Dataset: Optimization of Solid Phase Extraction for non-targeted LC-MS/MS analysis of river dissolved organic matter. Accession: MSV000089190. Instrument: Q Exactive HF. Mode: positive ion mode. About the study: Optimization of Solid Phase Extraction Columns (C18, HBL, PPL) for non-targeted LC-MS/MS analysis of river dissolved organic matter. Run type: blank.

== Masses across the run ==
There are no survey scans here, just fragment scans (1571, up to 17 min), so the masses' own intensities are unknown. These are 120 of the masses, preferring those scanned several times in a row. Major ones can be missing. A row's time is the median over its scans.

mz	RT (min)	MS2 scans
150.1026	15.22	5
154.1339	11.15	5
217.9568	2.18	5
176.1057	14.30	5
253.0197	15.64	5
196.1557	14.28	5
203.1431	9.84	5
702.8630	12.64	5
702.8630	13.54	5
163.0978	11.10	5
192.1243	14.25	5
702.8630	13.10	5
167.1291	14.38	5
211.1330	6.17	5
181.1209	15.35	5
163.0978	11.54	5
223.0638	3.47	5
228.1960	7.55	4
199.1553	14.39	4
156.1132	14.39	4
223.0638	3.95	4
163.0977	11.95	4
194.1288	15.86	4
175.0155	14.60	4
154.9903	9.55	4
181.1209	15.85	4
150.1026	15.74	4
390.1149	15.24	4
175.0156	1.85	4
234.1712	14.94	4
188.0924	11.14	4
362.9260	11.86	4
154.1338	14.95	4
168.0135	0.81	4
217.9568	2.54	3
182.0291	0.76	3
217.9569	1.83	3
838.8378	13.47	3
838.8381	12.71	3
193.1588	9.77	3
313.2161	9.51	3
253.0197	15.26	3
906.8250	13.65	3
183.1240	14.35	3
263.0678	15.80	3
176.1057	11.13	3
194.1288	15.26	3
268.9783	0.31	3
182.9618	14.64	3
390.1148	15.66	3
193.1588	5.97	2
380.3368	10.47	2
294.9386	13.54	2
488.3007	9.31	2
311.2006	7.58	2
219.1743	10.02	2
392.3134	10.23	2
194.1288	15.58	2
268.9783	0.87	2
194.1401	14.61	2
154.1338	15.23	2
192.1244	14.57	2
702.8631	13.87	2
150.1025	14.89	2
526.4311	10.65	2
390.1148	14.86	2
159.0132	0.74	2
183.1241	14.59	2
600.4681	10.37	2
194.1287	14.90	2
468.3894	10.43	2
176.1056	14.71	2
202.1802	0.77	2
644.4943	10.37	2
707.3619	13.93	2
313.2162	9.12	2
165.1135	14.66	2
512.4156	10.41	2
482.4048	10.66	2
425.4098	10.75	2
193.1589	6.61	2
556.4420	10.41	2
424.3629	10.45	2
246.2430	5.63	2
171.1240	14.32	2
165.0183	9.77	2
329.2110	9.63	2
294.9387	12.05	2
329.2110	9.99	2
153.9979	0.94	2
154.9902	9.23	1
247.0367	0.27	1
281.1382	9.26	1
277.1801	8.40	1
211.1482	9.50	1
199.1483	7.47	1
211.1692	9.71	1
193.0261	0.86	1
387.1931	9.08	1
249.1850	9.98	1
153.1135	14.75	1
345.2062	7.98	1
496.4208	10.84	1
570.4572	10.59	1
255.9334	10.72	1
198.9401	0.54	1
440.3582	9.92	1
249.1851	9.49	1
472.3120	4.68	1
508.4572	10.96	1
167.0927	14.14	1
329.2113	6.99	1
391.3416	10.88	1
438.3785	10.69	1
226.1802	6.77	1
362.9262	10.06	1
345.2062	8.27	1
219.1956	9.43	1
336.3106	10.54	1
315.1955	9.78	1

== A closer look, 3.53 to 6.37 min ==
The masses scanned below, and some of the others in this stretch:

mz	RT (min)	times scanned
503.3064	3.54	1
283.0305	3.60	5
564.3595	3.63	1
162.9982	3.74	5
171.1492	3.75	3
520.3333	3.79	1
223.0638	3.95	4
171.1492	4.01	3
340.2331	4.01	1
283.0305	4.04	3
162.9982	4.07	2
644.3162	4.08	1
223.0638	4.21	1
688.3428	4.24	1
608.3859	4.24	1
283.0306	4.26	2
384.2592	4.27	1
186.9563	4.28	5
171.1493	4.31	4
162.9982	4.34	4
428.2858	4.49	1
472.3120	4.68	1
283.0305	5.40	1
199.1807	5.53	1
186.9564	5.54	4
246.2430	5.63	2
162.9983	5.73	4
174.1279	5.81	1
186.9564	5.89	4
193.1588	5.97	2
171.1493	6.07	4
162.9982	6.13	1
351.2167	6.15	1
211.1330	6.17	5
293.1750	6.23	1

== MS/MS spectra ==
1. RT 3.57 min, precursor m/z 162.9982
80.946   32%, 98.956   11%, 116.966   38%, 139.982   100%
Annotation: Reads as inorganic or metal-containing ion.

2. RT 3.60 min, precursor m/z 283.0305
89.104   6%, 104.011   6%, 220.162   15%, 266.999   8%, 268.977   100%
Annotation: Reads as inorganic or metal-containing ion. This scan alone may not settle the call.

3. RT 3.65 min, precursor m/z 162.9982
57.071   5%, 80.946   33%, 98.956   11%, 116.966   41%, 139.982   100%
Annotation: Reads as inorganic or metal-containing ion.

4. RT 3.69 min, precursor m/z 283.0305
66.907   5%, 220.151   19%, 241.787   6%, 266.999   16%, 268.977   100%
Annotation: Reads as inorganic or metal-containing ion.

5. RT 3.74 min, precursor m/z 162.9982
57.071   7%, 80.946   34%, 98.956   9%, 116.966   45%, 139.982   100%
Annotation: Reads as inorganic or metal-containing ion.

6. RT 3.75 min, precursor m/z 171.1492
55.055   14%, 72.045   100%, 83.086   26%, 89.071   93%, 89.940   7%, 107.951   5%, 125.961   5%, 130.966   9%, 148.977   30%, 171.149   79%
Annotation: Likely formula C9H18N2O ([M+H]+, ion C9H19N2O+).
Structure candidates for C9H18N2O [M+H]+, most likely first: 3-Cyclohexyl-1,1-dimethylurea, CN(C)C(=O)NC1CCCCC1: 0.23; none of these: 0.77
Peak formulas, by exact mass: m/z 55.055 C4H7+; m/z 72.045 C3H6NO+ (loss of C6H13N); m/z 83.086 C6H11+ (loss of C3H8N2O); m/z 89.071 C3H9N2O+ (loss of C6H10); m/z 171.149 precursor

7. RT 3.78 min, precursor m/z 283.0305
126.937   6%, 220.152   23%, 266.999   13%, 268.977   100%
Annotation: Reads as inorganic or metal-containing ion.

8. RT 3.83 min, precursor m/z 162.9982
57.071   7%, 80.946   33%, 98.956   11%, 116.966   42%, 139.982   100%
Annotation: Reads as inorganic or metal-containing ion.

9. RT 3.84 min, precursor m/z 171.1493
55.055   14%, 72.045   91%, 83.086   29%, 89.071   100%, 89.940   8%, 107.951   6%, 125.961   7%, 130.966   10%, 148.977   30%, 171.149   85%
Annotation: Likely formula C9H18N2O ([M+H]+, ion C9H19N2O+).
Structure candidates for C9H18N2O [M+H]+, most likely first: 3-Cyclohexyl-1,1-dimethylurea, CN(C)C(=O)NC1CCCCC1: 0.23; none of these: 0.77
Peak formulas, by exact mass: m/z 55.055 C4H7+; m/z 72.045 C3H6NO+ (loss of C6H13N); m/z 83.086 C6H11+ (loss of C3H8N2O); m/z 89.071 C3H9N2O+ (loss of C6H10); m/z 171.149 precursor

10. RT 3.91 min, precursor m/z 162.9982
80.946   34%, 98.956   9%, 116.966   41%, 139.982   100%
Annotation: Reads as inorganic or metal-containing ion.

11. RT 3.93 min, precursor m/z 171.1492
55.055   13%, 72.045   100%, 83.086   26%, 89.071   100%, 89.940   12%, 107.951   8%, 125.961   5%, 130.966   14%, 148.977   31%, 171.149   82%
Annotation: Likely formula C9H18N2O ([M+H]+, ion C9H19N2O+).
Structure candidates for C9H18N2O [M+H]+, most likely first: 3-Cyclohexyl-1,1-dimethylurea, CN(C)C(=O)NC1CCCCC1: 0.50; none of these: 0.50
Peak formulas, by exact mass: m/z 55.055 C4H7+; m/z 72.045 C3H6NO+ (loss of C6H13N); m/z 83.086 C6H11+ (loss of C3H8N2O); m/z 89.071 C3H9N2O+ (loss of C6H10); m/z 171.149 precursor

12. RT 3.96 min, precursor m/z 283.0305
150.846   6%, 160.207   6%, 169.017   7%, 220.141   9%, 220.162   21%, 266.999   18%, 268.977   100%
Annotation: Reads as inorganic or metal-containing ion. This scan alone may not settle the call.

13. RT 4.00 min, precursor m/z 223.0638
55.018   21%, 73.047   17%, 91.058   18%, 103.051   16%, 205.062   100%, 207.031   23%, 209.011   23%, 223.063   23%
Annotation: Fragments with one fitting formula: 55.018 C3H3O+. No confident formula. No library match.

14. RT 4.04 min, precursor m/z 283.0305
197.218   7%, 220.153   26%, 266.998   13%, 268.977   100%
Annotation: Reads as inorganic or metal-containing ion. This scan alone may not settle the call.

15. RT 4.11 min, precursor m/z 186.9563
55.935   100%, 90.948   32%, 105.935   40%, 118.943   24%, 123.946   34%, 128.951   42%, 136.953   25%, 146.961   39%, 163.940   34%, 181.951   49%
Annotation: Reads as inorganic or metal-containing ion.

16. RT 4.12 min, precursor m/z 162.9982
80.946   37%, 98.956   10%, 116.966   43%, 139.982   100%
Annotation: Reads as inorganic or metal-containing ion.

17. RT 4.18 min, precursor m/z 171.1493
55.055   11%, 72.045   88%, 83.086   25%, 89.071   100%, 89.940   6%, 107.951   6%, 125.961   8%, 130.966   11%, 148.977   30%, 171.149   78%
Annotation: Likely formula C9H18N2O ([M+H]+, ion C9H19N2O+).
Structure candidates for C9H18N2O [M+H]+, most likely first: 3-Cyclohexyl-1,1-dimethylurea, CN(C)C(=O)NC1CCCCC1: 0.23; none of these: 0.77
Peak formulas, by exact mass: m/z 55.055 C4H7+; m/z 72.045 C3H6NO+ (loss of C6H13N); m/z 83.086 C6H11+ (loss of C3H8N2O); m/z 89.071 C3H9N2O+ (loss of C6H10); m/z 171.149 precursor

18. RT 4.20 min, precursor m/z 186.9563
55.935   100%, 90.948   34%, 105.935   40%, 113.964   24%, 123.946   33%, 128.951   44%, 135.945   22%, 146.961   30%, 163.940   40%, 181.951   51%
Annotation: Reads as inorganic or metal-containing ion.

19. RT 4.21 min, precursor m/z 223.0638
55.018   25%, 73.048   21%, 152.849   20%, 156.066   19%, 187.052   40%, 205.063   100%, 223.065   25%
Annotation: Fragments with one fitting formula: 55.018 C3H3O+. No confident formula. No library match.

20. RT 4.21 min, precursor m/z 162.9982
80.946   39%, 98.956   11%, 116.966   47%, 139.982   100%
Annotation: Reads as inorganic or metal-containing ion.

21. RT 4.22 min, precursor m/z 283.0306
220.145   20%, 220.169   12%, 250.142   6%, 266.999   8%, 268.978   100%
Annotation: Reads as inorganic or metal-containing ion. This scan alone may not settle the call.

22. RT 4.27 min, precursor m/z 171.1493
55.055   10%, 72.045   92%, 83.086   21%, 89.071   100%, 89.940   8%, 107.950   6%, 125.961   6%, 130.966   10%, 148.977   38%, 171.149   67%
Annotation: Likely formula C9H18N2O ([M+H]+, ion C9H19N2O+).
Structure candidates for C9H18N2O [M+H]+, most likely first: 3-Cyclohexyl-1,1-dimethylurea, CN(C)C(=O)NC1CCCCC1: 0.49; none of these: 0.51
Peak formulas, by exact mass: m/z 55.055 C4H7+; m/z 72.045 C3H6NO+ (loss of C6H13N); m/z 83.086 C6H11+ (loss of C3H8N2O); m/z 89.071 C3H9N2O+ (loss of C6H10); m/z 171.149 precursor

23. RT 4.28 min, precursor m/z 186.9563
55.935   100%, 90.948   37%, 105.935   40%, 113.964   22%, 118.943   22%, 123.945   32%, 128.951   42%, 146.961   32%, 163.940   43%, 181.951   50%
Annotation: Reads as inorganic or metal-containing ion.

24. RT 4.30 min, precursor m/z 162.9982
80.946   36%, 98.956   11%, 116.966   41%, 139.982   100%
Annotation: Reads as inorganic or metal-containing ion.

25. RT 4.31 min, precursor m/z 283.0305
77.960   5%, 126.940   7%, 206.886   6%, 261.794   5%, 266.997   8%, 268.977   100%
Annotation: Reads as inorganic or metal-containing ion.

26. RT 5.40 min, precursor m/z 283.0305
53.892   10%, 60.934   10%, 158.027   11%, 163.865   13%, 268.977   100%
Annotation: Reads as inorganic or metal-containing ion.

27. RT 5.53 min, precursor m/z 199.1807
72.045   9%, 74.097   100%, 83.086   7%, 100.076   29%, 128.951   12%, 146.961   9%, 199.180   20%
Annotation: Likely formula C11H22N2O ([M+H]+, ion C11H23N2O+). Likely class: Organic carbonic acids and derivatives.
Structure candidates for C11H22N2O [M+H]+, most likely first: 3-cyclohexyl-1,1-diethylurea, CCN(CC)C(=O)NC1CCCCC1: 0.20; none of these: 0.80
Peak formulas, by exact mass: m/z 72.045 C3H6NO+; m/z 74.097 C4H12N+; m/z 83.086 C6H11+; m/z 100.076 C5H10NO+ (loss of C6H13N); m/z 199.180 precursor

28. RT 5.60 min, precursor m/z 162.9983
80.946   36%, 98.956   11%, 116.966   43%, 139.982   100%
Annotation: Reads as inorganic or metal-containing ion.

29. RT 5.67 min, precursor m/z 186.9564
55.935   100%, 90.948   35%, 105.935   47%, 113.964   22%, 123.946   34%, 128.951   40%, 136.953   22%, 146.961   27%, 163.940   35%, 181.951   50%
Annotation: Reads as inorganic or metal-containing ion.

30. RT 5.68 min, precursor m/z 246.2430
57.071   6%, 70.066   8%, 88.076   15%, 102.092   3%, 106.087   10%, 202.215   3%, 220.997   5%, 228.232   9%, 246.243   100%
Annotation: The ion is C14H32NO2+.
Peak formulas, by exact mass: m/z 57.071 C4H9+; m/z 228.232 C14H30NO+ (loss of H2O); m/z 246.243 precursor

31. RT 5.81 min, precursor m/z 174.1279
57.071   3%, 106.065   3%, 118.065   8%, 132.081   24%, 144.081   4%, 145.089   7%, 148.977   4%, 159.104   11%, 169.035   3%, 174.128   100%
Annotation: [M+H]+ of C12H15N; probably 2,2,4-Trimethyl-1,2-dihydroquinoline, CC1=CC(C)(C)Nc2ccccc21 or a near isomer. Likely class: Quinolines and derivatives.
Structure candidates for C12H15N [M+H]+, most likely first: 2,2,4-Trimethyl-1,2-dihydroquinoline, CC1=CC(C)(C)Nc2ccccc21: 0.46; none of these: 0.54
Peak formulas, by exact mass: m/z 57.071 C4H9+; m/z 106.065 C7H8N+ (loss of C5H8); m/z 118.065 C8H8N+ (loss of C4H8); m/z 132.081 C9H10N+ (loss of C3H6); m/z 144.081 C10H10N+ (loss of C2H6); m/z 145.089 C10H11N+•; m/z 159.104 C11H13N+•; m/z 174.128 precursor

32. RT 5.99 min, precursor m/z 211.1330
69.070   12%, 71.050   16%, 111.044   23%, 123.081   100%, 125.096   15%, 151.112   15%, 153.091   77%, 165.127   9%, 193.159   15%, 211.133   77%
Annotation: The ion is C12H19O3+.
Peak formulas, by exact mass: m/z 69.070 C5H9+; m/z 71.050 C4H7O+; m/z 111.044 C6H7O2+; m/z 123.081 C8H11O+ (loss of C4H8O2); m/z 125.096 C8H13O+ (loss of C4H6O2); m/z 151.112 C10H15O+ (loss of C2H4O2); m/z 153.091 C9H13O2+ (loss of C3H6O); m/z 165.127 C11H17O+ (loss of CH2O2); m/z 211.133 precursor

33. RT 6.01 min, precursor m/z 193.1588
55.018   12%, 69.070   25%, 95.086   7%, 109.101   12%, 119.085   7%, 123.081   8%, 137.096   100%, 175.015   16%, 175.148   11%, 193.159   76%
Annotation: [M+H]+ of C13H20O; best candidate, uncertain: Ionone, CC(=O)C=CC1C(C)=CCCC1(C)C.
Structure candidates for C13H20O [M+H]+, most likely first: Ionone, CC(=O)C=CC1C(C)=CCCC1(C)C: 0.53; Cycloionone, CC1=CC=C2C(C)(C)CCCC2(C)O1: 0.06; none of these: 0.41
Peak formulas, by exact mass: m/z 55.018 C3H3O+; m/z 69.070 C5H9+; m/z 95.086 C7H11+ (loss of C6H10O); m/z 109.101 C8H13+ (loss of C5H8O); m/z 119.085 C9H11+ (loss of C4H10O); m/z 123.081 C8H11O+ (loss of C5H10); m/z 137.096 C9H13O+ (loss of C4H8); m/z 175.148 C13H19+ (loss of H2O); m/z 193.159 precursor

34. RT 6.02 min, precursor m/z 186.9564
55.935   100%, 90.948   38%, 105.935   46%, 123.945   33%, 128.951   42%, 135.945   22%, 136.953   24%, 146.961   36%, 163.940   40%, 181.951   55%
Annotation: Reads as inorganic or metal-containing ion.

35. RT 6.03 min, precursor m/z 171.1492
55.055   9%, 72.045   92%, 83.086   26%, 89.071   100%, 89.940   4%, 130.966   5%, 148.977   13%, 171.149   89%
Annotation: Likely formula C9H18N2O ([M+H]+, ion C9H19N2O+).
Structure candidates for C9H18N2O [M+H]+, most likely first: 3-Cyclohexyl-1,1-dimethylurea, CN(C)C(=O)NC1CCCCC1: 0.24; none of these: 0.76
Peak formulas, by exact mass: m/z 55.055 C4H7+; m/z 72.045 C3H6NO+ (loss of C6H13N); m/z 83.086 C6H11+ (loss of C3H8N2O); m/z 89.071 C3H9N2O+ (loss of C6H10); m/z 171.149 precursor

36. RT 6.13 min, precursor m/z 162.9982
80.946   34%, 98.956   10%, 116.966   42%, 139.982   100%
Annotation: Reads as inorganic or metal-containing ion.

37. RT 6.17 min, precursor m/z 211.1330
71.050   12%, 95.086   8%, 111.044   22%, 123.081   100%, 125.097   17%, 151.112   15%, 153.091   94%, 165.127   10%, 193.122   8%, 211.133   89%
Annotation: The ion is C12H19O3+.
Peak formulas, by exact mass: m/z 71.050 C4H7O+; m/z 95.086 C7H11+; m/z 111.044 C6H7O2+; m/z 123.081 C8H11O+ (loss of C4H8O2); m/z 125.097 C8H13O+ (loss of C4H6O2); m/z 151.112 C10H15O+ (loss of C2H4O2); m/z 153.091 C9H13O2+ (loss of C3H6O); m/z 165.127 C11H17O+ (loss of CH2O2); m/z 193.122 C12H17O2+ (loss of H2O); m/z 211.133 precursor

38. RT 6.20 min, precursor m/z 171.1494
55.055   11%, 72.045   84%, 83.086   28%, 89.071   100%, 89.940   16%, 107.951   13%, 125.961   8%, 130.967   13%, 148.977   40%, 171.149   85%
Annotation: Likely formula C9H18N2O ([M+H]+, ion C9H19N2O+).
Structure candidates for C9H18N2O [M+H]+, most likely first: 3-Cyclohexyl-1,1-dimethylurea, CN(C)C(=O)NC1CCCCC1: 0.49; none of these: 0.51
Peak formulas, by exact mass: m/z 55.055 C4H7+; m/z 72.045 C3H6NO+ (loss of C6H13N); m/z 83.086 C6H11+ (loss of C3H8N2O); m/z 89.071 C3H9N2O+ (loss of C6H10); m/z 171.149 precursor

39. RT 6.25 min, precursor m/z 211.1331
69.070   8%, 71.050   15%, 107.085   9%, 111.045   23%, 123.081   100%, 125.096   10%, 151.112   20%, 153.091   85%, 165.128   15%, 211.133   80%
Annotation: The ion is C12H19O3+.
Peak formulas, by exact mass: m/z 69.070 C5H9+; m/z 71.050 C4H7O+; m/z 107.085 C8H11+; m/z 111.045 C6H7O2+; m/z 123.081 C8H11O+ (loss of C4H8O2); m/z 125.096 C8H13O+ (loss of C4H6O2); m/z 151.112 C10H15O+ (loss of C2H4O2); m/z 153.091 C9H13O2+ (loss of C3H6O); m/z 165.128 C11H17O+ (loss of CH2O2); m/z 211.133 precursor

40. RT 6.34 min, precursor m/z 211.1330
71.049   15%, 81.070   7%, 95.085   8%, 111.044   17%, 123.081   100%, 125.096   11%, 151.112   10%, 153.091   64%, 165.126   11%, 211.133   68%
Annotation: The ion is C12H19O3+.
Peak formulas, by exact mass: m/z 71.049 C4H7O+; m/z 81.070 C6H9+; m/z 95.085 C7H11+; m/z 111.044 C6H7O2+; m/z 123.081 C8H11O+ (loss of C4H8O2); m/z 125.096 C8H13O+ (loss of C4H6O2); m/z 151.112 C10H15O+ (loss of C2H4O2); m/z 153.091 C9H13O2+ (loss of C3H6O); m/z 211.133 precursor

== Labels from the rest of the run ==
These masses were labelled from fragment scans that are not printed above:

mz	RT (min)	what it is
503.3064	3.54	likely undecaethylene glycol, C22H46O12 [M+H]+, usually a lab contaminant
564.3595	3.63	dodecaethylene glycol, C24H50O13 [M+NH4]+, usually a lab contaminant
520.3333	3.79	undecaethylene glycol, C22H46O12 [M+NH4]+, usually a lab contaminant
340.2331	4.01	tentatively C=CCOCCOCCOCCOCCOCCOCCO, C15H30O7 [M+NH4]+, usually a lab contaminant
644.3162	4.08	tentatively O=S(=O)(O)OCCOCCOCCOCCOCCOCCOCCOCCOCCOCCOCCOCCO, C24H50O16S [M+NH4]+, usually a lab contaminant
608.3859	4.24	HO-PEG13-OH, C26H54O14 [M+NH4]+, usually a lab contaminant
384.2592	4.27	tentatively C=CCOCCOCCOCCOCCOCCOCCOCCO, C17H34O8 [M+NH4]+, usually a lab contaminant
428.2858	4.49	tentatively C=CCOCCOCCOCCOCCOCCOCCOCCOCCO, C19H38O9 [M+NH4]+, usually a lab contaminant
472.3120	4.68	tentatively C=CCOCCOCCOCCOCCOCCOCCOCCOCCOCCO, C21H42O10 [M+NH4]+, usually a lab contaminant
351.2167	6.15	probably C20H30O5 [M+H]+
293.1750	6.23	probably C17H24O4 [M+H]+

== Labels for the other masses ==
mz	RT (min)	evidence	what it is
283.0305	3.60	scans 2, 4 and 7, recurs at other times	probably an inorganic or metal-containing ion (perhaps background, or a peak's tail)
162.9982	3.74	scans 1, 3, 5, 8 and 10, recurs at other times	probably an inorganic or metal-containing ion (perhaps background, or a peak's tail)
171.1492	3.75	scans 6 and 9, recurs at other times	probably C9H18N2O [M+H]+ (perhaps background, or a peak's tail)
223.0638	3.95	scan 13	unassigned
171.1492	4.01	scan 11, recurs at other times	probably C9H18N2O [M+H]+ (perhaps background, or a peak's tail)
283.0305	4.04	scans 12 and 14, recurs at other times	probably an inorganic or metal-containing ion (perhaps background, or a peak's tail)
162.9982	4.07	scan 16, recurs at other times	probably an inorganic or metal-containing ion (perhaps background, or a peak's tail)
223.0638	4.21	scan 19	unassigned
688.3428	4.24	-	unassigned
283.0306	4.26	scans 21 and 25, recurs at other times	probably an inorganic or metal-containing ion (perhaps background, or a peak's tail)
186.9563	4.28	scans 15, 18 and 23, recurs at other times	probably an inorganic or metal-containing ion (perhaps background, or a peak's tail)
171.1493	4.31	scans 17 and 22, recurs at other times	probably C9H18N2O [M+H]+ (perhaps background, or a peak's tail)
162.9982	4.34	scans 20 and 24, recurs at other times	probably an inorganic or metal-containing ion (perhaps background, or a peak's tail)
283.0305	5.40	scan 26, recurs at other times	probably an inorganic or metal-containing ion (perhaps background, or a peak's tail)
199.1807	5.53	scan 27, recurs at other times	probably C11H22N2O [M+H]+ (perhaps background, or a peak's tail)
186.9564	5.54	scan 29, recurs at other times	probably an inorganic or metal-containing ion (perhaps background, or a peak's tail)
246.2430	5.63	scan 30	C14H32NO2+
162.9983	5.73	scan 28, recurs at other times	probably an inorganic or metal-containing ion (perhaps background, or a peak's tail)
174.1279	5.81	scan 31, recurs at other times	likely 2,2,4-Trimethyl-1,2-dihydroquinoline or an isomer, C12H15N [M+H]+, usually a lab contaminant (perhaps background, or a peak's tail)
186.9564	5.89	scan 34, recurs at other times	probably an inorganic or metal-containing ion (perhaps background, or a peak's tail)
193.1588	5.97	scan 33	tentatively Ionone, C13H20O [M+H]+
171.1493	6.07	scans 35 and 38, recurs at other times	probably C9H18N2O [M+H]+ (perhaps background, or a peak's tail)
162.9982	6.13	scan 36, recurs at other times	probably an inorganic or metal-containing ion (perhaps background, or a peak's tail)
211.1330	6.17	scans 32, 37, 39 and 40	C12H19O3+